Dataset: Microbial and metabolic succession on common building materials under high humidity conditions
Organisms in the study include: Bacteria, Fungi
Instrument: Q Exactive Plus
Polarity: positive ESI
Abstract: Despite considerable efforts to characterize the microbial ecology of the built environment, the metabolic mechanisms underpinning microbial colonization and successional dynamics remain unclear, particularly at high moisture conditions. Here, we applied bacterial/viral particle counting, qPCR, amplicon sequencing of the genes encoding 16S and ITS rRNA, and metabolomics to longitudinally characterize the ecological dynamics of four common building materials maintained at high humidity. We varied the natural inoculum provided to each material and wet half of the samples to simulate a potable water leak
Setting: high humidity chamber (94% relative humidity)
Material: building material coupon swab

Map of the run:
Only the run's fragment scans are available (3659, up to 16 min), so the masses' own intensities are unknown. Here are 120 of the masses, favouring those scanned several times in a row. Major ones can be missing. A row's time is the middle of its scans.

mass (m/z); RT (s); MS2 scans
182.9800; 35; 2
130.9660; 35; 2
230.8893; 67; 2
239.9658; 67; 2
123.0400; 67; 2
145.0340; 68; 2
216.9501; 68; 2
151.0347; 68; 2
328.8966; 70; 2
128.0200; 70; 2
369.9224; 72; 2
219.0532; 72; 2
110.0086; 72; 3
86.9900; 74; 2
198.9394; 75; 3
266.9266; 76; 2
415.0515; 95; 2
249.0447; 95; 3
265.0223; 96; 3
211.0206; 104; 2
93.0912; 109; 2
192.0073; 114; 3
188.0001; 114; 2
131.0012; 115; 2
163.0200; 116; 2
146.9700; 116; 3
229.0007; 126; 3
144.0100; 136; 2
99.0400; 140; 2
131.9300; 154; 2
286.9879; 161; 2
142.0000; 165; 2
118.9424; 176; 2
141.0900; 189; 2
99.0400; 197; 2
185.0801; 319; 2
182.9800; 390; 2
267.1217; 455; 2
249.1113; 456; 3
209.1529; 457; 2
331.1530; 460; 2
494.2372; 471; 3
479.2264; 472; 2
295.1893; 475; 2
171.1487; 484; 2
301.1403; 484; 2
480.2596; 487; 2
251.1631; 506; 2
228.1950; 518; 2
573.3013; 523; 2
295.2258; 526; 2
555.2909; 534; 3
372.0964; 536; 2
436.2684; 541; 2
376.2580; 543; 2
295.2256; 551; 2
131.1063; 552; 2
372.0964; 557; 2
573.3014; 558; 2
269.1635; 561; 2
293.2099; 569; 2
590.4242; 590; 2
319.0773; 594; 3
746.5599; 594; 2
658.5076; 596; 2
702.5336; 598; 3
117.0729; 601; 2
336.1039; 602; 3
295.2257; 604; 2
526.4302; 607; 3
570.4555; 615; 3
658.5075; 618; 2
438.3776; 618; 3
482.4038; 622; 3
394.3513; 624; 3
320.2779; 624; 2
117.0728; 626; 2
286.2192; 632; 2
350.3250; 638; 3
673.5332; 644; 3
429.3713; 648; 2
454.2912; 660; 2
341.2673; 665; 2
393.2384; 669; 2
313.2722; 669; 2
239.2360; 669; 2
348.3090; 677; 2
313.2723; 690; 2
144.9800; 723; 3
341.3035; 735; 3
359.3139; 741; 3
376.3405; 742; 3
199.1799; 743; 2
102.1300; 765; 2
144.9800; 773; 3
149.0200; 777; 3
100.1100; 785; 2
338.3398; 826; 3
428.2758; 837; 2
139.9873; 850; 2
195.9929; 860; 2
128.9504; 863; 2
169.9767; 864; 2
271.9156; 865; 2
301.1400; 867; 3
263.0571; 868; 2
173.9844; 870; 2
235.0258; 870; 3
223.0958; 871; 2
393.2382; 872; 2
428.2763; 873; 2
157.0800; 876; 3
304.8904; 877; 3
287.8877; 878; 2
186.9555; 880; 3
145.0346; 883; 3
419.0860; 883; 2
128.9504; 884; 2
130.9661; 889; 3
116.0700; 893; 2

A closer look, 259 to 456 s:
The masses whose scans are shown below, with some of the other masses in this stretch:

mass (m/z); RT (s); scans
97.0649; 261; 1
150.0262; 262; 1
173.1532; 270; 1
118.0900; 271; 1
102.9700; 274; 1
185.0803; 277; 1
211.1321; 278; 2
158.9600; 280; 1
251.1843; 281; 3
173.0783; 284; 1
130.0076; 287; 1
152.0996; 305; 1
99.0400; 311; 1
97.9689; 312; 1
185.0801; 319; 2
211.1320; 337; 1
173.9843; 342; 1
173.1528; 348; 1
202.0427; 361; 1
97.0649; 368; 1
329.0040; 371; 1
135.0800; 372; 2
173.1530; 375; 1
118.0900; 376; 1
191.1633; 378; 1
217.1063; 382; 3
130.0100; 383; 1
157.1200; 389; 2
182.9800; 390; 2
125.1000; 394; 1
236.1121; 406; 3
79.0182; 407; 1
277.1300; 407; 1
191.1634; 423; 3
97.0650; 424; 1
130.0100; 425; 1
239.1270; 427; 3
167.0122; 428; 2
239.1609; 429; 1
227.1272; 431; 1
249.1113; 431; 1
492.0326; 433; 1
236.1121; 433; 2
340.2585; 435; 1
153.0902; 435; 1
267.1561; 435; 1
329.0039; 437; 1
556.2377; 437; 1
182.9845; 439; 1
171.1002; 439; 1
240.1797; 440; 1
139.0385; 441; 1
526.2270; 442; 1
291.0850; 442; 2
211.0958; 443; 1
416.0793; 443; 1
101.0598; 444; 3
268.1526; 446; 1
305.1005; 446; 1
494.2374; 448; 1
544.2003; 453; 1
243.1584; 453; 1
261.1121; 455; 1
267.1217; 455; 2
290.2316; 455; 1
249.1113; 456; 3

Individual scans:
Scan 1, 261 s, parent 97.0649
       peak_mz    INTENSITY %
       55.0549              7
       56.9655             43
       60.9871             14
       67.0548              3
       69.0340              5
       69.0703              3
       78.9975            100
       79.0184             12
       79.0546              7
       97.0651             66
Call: Ion formula probably C6H9O+. A better scan would help confirm this. Some main peaks are unassigned, so the spectrum may be mixed.

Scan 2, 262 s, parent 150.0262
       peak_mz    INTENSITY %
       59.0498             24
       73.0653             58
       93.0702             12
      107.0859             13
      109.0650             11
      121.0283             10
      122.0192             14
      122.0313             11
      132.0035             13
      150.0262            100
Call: Ion formula probably C8H5O3+. What was isolated is the M+1 isotope of that ion.

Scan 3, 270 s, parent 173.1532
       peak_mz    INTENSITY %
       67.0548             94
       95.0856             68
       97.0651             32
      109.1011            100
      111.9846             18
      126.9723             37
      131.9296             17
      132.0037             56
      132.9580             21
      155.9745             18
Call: Ion C10H21O2+, likely [M+H]+ of C10H20O2; structure open.

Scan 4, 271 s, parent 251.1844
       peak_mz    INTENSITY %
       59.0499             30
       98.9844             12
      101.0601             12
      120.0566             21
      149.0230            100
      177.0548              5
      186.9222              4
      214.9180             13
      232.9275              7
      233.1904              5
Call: Ion formula probably C12H27O5+. The call may need more than this one scan. Some main peaks are unassigned, so the spectrum may be mixed.

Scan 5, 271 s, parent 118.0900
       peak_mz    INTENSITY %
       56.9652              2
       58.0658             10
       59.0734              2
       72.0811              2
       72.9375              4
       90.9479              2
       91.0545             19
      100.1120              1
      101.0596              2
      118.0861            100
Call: No confident match or formula.

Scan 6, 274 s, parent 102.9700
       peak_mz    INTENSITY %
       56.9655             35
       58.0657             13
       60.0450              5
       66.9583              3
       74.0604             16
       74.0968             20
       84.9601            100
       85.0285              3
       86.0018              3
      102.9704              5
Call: Reads as inorganic or metal-containing ion. A better scan would help confirm this.

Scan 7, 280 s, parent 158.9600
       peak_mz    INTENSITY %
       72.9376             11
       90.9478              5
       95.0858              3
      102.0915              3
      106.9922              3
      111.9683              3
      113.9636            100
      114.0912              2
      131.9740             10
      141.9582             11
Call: Reads as inorganic or metal-containing ion.

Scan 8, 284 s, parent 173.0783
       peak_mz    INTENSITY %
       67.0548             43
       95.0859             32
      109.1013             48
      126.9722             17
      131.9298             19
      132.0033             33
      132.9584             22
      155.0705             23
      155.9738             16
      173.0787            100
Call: Ion formula probably C6H14NaO4+. The call may need more than this one scan.

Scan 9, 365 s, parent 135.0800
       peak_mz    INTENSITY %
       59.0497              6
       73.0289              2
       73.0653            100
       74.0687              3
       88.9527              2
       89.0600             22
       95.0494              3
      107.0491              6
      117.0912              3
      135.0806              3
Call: Ion formula C9H11O+; adduct and structure open.

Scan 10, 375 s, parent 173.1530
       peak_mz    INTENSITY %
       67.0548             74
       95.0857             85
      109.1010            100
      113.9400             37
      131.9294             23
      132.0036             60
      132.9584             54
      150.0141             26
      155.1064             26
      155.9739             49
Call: Ion C10H21O2+, likely [M+H]+ of C10H20O2; structure open.

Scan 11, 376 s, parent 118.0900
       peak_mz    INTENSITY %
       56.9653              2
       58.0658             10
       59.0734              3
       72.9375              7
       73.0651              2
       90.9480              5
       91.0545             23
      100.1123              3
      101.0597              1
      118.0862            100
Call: Unassigned.

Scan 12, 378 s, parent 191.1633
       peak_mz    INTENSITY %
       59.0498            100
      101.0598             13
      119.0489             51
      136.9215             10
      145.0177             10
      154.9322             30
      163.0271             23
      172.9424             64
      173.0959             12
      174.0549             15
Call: Ion formula probably C10H23O3+. Some main peaks are unassigned, so the spectrum may be mixed.

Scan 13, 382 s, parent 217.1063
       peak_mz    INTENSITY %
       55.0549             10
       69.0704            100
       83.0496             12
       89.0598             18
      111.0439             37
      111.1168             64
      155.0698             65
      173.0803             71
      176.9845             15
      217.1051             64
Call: Losses from the precursor: C6H10O5 to 55.0549. Formula candidates: C10H17O5+, score 0.87. If right, neutral C10H16O5, [M+H]+. Assuming C10H17O5+: fragment formulas: 173.0803 C8H13O4+, 155.0698 C8H11O3+, 111.1168 C8H15+, 111.0439 C6H7O2+, 89.0598 C4H9O2+, 83.0496 C5H7O+, 69.0704 C5H9+, 55.0549 C4H7+.

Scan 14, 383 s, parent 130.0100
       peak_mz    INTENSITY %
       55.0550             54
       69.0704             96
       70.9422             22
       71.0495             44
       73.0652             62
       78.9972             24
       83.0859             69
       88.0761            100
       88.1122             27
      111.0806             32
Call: No annotation.

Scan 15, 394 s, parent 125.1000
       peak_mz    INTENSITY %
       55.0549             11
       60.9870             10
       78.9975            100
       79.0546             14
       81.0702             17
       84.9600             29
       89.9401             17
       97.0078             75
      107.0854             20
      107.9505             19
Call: No confident match or formula.

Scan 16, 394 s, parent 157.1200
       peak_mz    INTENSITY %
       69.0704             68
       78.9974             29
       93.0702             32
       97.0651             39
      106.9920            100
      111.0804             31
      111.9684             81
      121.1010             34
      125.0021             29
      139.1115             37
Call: Ion formula C9H17O2+; adduct and structure open.
Peaks:
  139.1115 C9H15O+
  121.1010 C9H13+
  111.0804 C7H11O+
  97.0651 C6H9O+
  93.0702 C7H9+
  69.0704 C5H9+

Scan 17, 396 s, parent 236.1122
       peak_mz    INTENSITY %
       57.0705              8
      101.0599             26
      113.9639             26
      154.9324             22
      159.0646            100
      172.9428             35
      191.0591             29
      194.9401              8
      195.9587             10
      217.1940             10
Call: [M+NH4]+ of C9H14O6; best candidate, uncertain: triacetin, CC(=O)OCC(COC(C)=O)OC(C)=O.
Peaks:
  159.0646 C7H11O4+
  101.0599 C5H9O2+
  57.0705 C4H9+
Structure candidates for C9H14O6 [M+NH4]+, most likely first:
  0.56 triacetin, CC(=O)OCC(COC(C)=O)OC(C)=O
  0.07 1,1-diacetyloxypropan-2-yl acetate, CC(=O)OC(C)C(OC(C)=O)OC(C)=O
  0.37 not listed

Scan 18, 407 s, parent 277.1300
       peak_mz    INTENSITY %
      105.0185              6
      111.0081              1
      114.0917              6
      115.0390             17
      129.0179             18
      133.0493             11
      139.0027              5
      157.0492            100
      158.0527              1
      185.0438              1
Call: Small ions: 115.0390 C5H7O3+, 114.0917 C6H12NO+, 105.0185 C3H5O4+.

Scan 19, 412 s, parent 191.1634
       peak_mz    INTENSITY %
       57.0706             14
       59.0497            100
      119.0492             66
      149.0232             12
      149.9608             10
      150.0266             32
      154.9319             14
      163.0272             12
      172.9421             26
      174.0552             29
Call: Ion formula probably C10H23O3+. Some main peaks are unassigned, so the spectrum may be mixed.

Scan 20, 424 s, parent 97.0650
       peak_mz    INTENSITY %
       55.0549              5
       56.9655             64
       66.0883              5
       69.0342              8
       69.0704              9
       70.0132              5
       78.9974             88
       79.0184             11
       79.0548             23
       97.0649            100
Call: Ion formula probably C6H9O+. May be an in-source fragment.

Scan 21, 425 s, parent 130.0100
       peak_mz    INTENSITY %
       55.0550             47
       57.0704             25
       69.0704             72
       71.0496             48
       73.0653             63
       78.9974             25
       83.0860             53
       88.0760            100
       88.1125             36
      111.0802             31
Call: Not annotated.

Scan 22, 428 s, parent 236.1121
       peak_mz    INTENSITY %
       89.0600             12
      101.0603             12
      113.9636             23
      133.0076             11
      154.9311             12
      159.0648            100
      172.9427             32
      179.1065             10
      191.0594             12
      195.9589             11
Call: [M+NH4]+ of C9H14O6; best candidate, uncertain: triacetin, CC(=O)OCC(COC(C)=O)OC(C)=O.
Peaks:
  159.0648 C7H11O4+
  101.0603 C5H9O2+
  89.0600 C4H9O2+
Structure candidates for C9H14O6 [M+NH4]+, most likely first:
  0.55 triacetin, CC(=O)OCC(COC(C)=O)OC(C)=O
  0.07 1,1-diacetyloxypropan-2-yl acetate, CC(=O)OC(C)C(OC(C)=O)OC(C)=O
  0.38 not listed

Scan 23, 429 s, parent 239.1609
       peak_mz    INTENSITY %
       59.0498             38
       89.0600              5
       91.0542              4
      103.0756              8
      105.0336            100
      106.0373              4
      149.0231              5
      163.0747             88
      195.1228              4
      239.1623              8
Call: Ion formula probably C12H24NaO3+. Another ion of the same compound would help confirm this.

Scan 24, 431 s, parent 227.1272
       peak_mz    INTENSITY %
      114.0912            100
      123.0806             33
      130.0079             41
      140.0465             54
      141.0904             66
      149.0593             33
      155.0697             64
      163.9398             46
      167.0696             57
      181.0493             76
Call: Ion C12H19O4+, likely [M+H]+ of C12H18O4; structure open.
Peaks:
  167.0696 C9H11O3+
  155.0697 C8H11O3+
  149.0593 C9H9O2+
  141.0904 C8H13O2+
  140.0465 C7H8O3+•
  123.0806 C8H11O+

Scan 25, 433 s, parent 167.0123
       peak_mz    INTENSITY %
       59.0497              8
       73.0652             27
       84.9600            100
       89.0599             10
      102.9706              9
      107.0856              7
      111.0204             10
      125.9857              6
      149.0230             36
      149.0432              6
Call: Reads as inorganic or metal-containing ion. A better scan would help confirm this.

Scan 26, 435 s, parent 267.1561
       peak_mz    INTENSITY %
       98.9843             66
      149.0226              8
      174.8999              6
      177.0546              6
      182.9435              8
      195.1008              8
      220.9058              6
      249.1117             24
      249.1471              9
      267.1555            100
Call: Losses from the precursor: H2O to 249.1471.

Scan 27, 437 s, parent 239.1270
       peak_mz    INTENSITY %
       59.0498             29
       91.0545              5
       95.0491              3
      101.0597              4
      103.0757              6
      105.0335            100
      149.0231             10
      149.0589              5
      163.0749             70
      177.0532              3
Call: Ion C13H19O4+, likely [M+H]+ of C13H18O4; structure open.
Peaks:
  163.0749 C10H11O2+
  149.0589 C9H9O2+
  105.0335 C7H5O+
  103.0757 C5H11O2+
  91.0545 C7H7+
  59.0498 C3H7O+
Structure candidates for C13H18O4 [M+H]+, most likely first:
  0.14 2-[2-(2-methoxyethoxy)ethoxy]-1-phenylethanone, COCCOCCOCC(=O)c1ccccc1
  0.09 1-(2-hydroxypropoxy)propan-2-yl benzoate, CC(O)COCC(C)OC(=O)c1ccccc1
  0.77 not listed

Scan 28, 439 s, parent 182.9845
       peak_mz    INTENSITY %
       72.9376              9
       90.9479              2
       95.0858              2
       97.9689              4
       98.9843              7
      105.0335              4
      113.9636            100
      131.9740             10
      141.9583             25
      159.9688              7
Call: Reads as inorganic or metal-containing ion.

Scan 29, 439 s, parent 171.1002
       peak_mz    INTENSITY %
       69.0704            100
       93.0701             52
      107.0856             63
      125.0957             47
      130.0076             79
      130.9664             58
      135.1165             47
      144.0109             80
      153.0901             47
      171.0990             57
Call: Losses from the precursor: H2O to 153.0901, CH2O2 to 125.0957, CH2O2 + H2O to 107.0856. Small ions: 107.0856 C8H11+, 93.0701 C7H9+, 69.0704 C5H9+.

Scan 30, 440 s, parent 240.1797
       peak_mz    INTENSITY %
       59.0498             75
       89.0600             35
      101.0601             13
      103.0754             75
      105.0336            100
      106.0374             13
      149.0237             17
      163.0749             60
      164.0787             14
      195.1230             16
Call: Ion formula C10H26NO5+; adduct and structure open. Class: Organooxygen compounds.
Peaks:
  195.1230 C8H19O5+
  103.0754 C5H11O2+
  101.0601 C5H9O2+
  89.0600 C4H9O2+
  59.0498 C3H7O+

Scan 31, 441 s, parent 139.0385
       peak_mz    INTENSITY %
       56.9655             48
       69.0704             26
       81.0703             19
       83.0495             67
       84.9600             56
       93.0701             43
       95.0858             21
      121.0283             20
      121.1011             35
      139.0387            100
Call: Ion formula C7H7O3+; adduct and structure open.

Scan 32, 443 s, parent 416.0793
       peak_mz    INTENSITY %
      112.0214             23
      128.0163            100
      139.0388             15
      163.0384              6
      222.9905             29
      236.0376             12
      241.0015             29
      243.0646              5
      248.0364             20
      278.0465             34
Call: Formula candidates: C20H18NO7S+, score 0.36.

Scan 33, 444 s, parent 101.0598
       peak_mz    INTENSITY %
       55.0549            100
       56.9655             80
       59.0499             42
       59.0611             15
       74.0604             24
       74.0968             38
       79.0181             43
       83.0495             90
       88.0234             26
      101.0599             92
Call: Ion formula C5H9O2+; adduct and structure open. May be an in-source fragment.
Peaks:
  101.0599 C5H9O2+ (precursor)
  83.0495 C5H7O+
  59.0499 C3H7O+
  55.0549 C4H7+

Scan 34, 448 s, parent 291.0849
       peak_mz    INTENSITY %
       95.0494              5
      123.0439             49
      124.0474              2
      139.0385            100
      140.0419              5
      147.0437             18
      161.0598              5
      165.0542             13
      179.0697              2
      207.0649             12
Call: C15H14O6, seen as [M+H]+. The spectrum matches epicatechin, Oc1cc(O)c2c(c1)OC(c1ccc(O)c(O)c1)C(O)C2 (MSI level 2). Could also be 3`,4,4`,5,7-Pentahydroxyflavan (Oc1cc(O)c2c(c1)OC(c1ccc(O)c(O)c1)CC2O). Class: Phenylpropanoids and polyketides / Flavonoids.
Peaks:
  207.0649 C11H11O4+
  179.0697 C10H11O3+
  165.0542 C9H9O3+
  161.0598 C10H9O2+
  147.0437 C9H7O2+
  139.0385 C7H7O3+
  123.0439 C7H7O2+
  95.0494 C6H7O+

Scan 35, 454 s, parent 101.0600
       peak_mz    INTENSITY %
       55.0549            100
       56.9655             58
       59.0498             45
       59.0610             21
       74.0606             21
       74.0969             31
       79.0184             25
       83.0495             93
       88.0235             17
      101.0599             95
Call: Ion C5H9O2+, likely [M+H]+ of C5H8O2; structure open.
Peaks:
  101.0599 C5H9O2+ (precursor)
  83.0495 C5H7O+
  59.0498 C3H7O+
  55.0549 C4H7+
Structure candidates for C5H8O2 [M+H]+, most likely first:
  0.35 Acetylacetone, CC(=O)CC(C)=O
  0.10 4-Oxopentanal, CC(=O)CCC=O
  0.09 Glutaraldehyde, O=CCCCC=O
  0.46 not listed

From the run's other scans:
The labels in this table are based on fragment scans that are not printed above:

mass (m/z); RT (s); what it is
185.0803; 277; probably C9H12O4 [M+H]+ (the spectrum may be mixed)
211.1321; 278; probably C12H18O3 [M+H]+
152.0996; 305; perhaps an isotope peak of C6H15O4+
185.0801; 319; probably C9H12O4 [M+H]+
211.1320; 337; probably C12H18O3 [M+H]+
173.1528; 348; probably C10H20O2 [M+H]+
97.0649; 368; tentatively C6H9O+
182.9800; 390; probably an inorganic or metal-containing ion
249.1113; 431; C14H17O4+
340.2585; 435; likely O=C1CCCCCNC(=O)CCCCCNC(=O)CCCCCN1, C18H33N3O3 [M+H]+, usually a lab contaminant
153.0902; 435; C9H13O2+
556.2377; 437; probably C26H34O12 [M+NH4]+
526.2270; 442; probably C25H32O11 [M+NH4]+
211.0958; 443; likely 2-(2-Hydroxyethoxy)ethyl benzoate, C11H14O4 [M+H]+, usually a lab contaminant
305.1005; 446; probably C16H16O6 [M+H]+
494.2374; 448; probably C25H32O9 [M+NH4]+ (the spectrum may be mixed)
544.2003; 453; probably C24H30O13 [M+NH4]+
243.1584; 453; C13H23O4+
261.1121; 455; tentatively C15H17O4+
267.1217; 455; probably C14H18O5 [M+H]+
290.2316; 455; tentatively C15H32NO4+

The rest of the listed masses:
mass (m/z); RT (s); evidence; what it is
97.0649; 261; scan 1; tentatively C6H9O+ (the spectrum may be mixed)
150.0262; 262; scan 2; perhaps an isotope peak of C8H5O3+
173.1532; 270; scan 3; probably C10H20O2 [M+H]+
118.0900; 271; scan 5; unknown
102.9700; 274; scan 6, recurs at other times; probably an inorganic or metal-containing ion (perhaps background, or a peak's tail)
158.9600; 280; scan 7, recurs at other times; probably an inorganic or metal-containing ion (perhaps background, or a peak's tail)
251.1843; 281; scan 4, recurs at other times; tentatively C12H27O5+ (the spectrum may be mixed) (perhaps background, or a peak's tail)
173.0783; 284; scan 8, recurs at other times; tentatively C6H14NaO4+ (perhaps background, or a peak's tail)
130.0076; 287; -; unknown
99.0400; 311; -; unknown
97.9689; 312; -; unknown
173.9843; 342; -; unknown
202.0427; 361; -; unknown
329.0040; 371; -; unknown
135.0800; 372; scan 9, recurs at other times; probably C9H11O+ (perhaps background, or a peak's tail)
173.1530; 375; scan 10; probably C10H20O2 [M+H]+
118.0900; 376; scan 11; unknown
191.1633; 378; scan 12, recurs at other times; tentatively C10H23O3+ (the spectrum may be mixed) (perhaps background, or a peak's tail)
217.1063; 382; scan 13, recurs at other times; unknown (perhaps background, or a peak's tail)
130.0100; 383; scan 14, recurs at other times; unknown (perhaps background, or a peak's tail)
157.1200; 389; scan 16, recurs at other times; C9H17O2+ (perhaps background, or a peak's tail)
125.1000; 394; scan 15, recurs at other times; unknown (perhaps background, or a peak's tail)
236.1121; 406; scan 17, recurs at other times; tentatively triacetin, C9H14O6 [M+NH4]+ (perhaps background, or a peak's tail)
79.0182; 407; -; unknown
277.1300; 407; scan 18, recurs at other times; unknown (perhaps background, or a peak's tail)
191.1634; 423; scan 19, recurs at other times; tentatively C10H23O3+ (the spectrum may be mixed) (perhaps background, or a peak's tail)
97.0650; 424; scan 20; tentatively C6H9O+
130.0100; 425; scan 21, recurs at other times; unknown (perhaps background, or a peak's tail)
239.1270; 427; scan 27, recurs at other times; probably C13H18O4 [M+H]+ (perhaps background, or a peak's tail)
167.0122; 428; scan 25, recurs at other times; probably an inorganic or metal-containing ion (perhaps background, or a peak's tail)
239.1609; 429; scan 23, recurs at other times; tentatively C12H24NaO3+ (perhaps background, or a peak's tail)
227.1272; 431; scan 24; probably C12H18O4 [M+H]+
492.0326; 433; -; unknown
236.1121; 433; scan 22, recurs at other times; tentatively triacetin, C9H14O6 [M+NH4]+ (perhaps background, or a peak's tail)
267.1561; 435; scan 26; unknown
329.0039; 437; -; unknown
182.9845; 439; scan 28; probably an inorganic or metal-containing ion
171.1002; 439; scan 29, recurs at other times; unknown (perhaps background, or a peak's tail)
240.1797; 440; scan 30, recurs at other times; C10H26NO5+ (perhaps background, or a peak's tail)
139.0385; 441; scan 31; probably C7H7O3+
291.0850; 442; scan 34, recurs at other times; putatively epicatechin or an isomer, C15H14O6 [M+H]+ (perhaps background, or a peak's tail)
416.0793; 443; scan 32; unknown
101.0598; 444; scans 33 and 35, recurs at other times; probably C5H8O2 [M+H]+ (perhaps background, or a peak's tail)
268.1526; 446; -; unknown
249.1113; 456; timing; probably [M+H-H2O]+ of the molecule that gives 267.1217 (C14H18O5)

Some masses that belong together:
- At 455 s, 2 masses probably come from one molecule, C14H18O5: 267.1217 [M+H]+ and 249.1113 [M+H-H2O]+.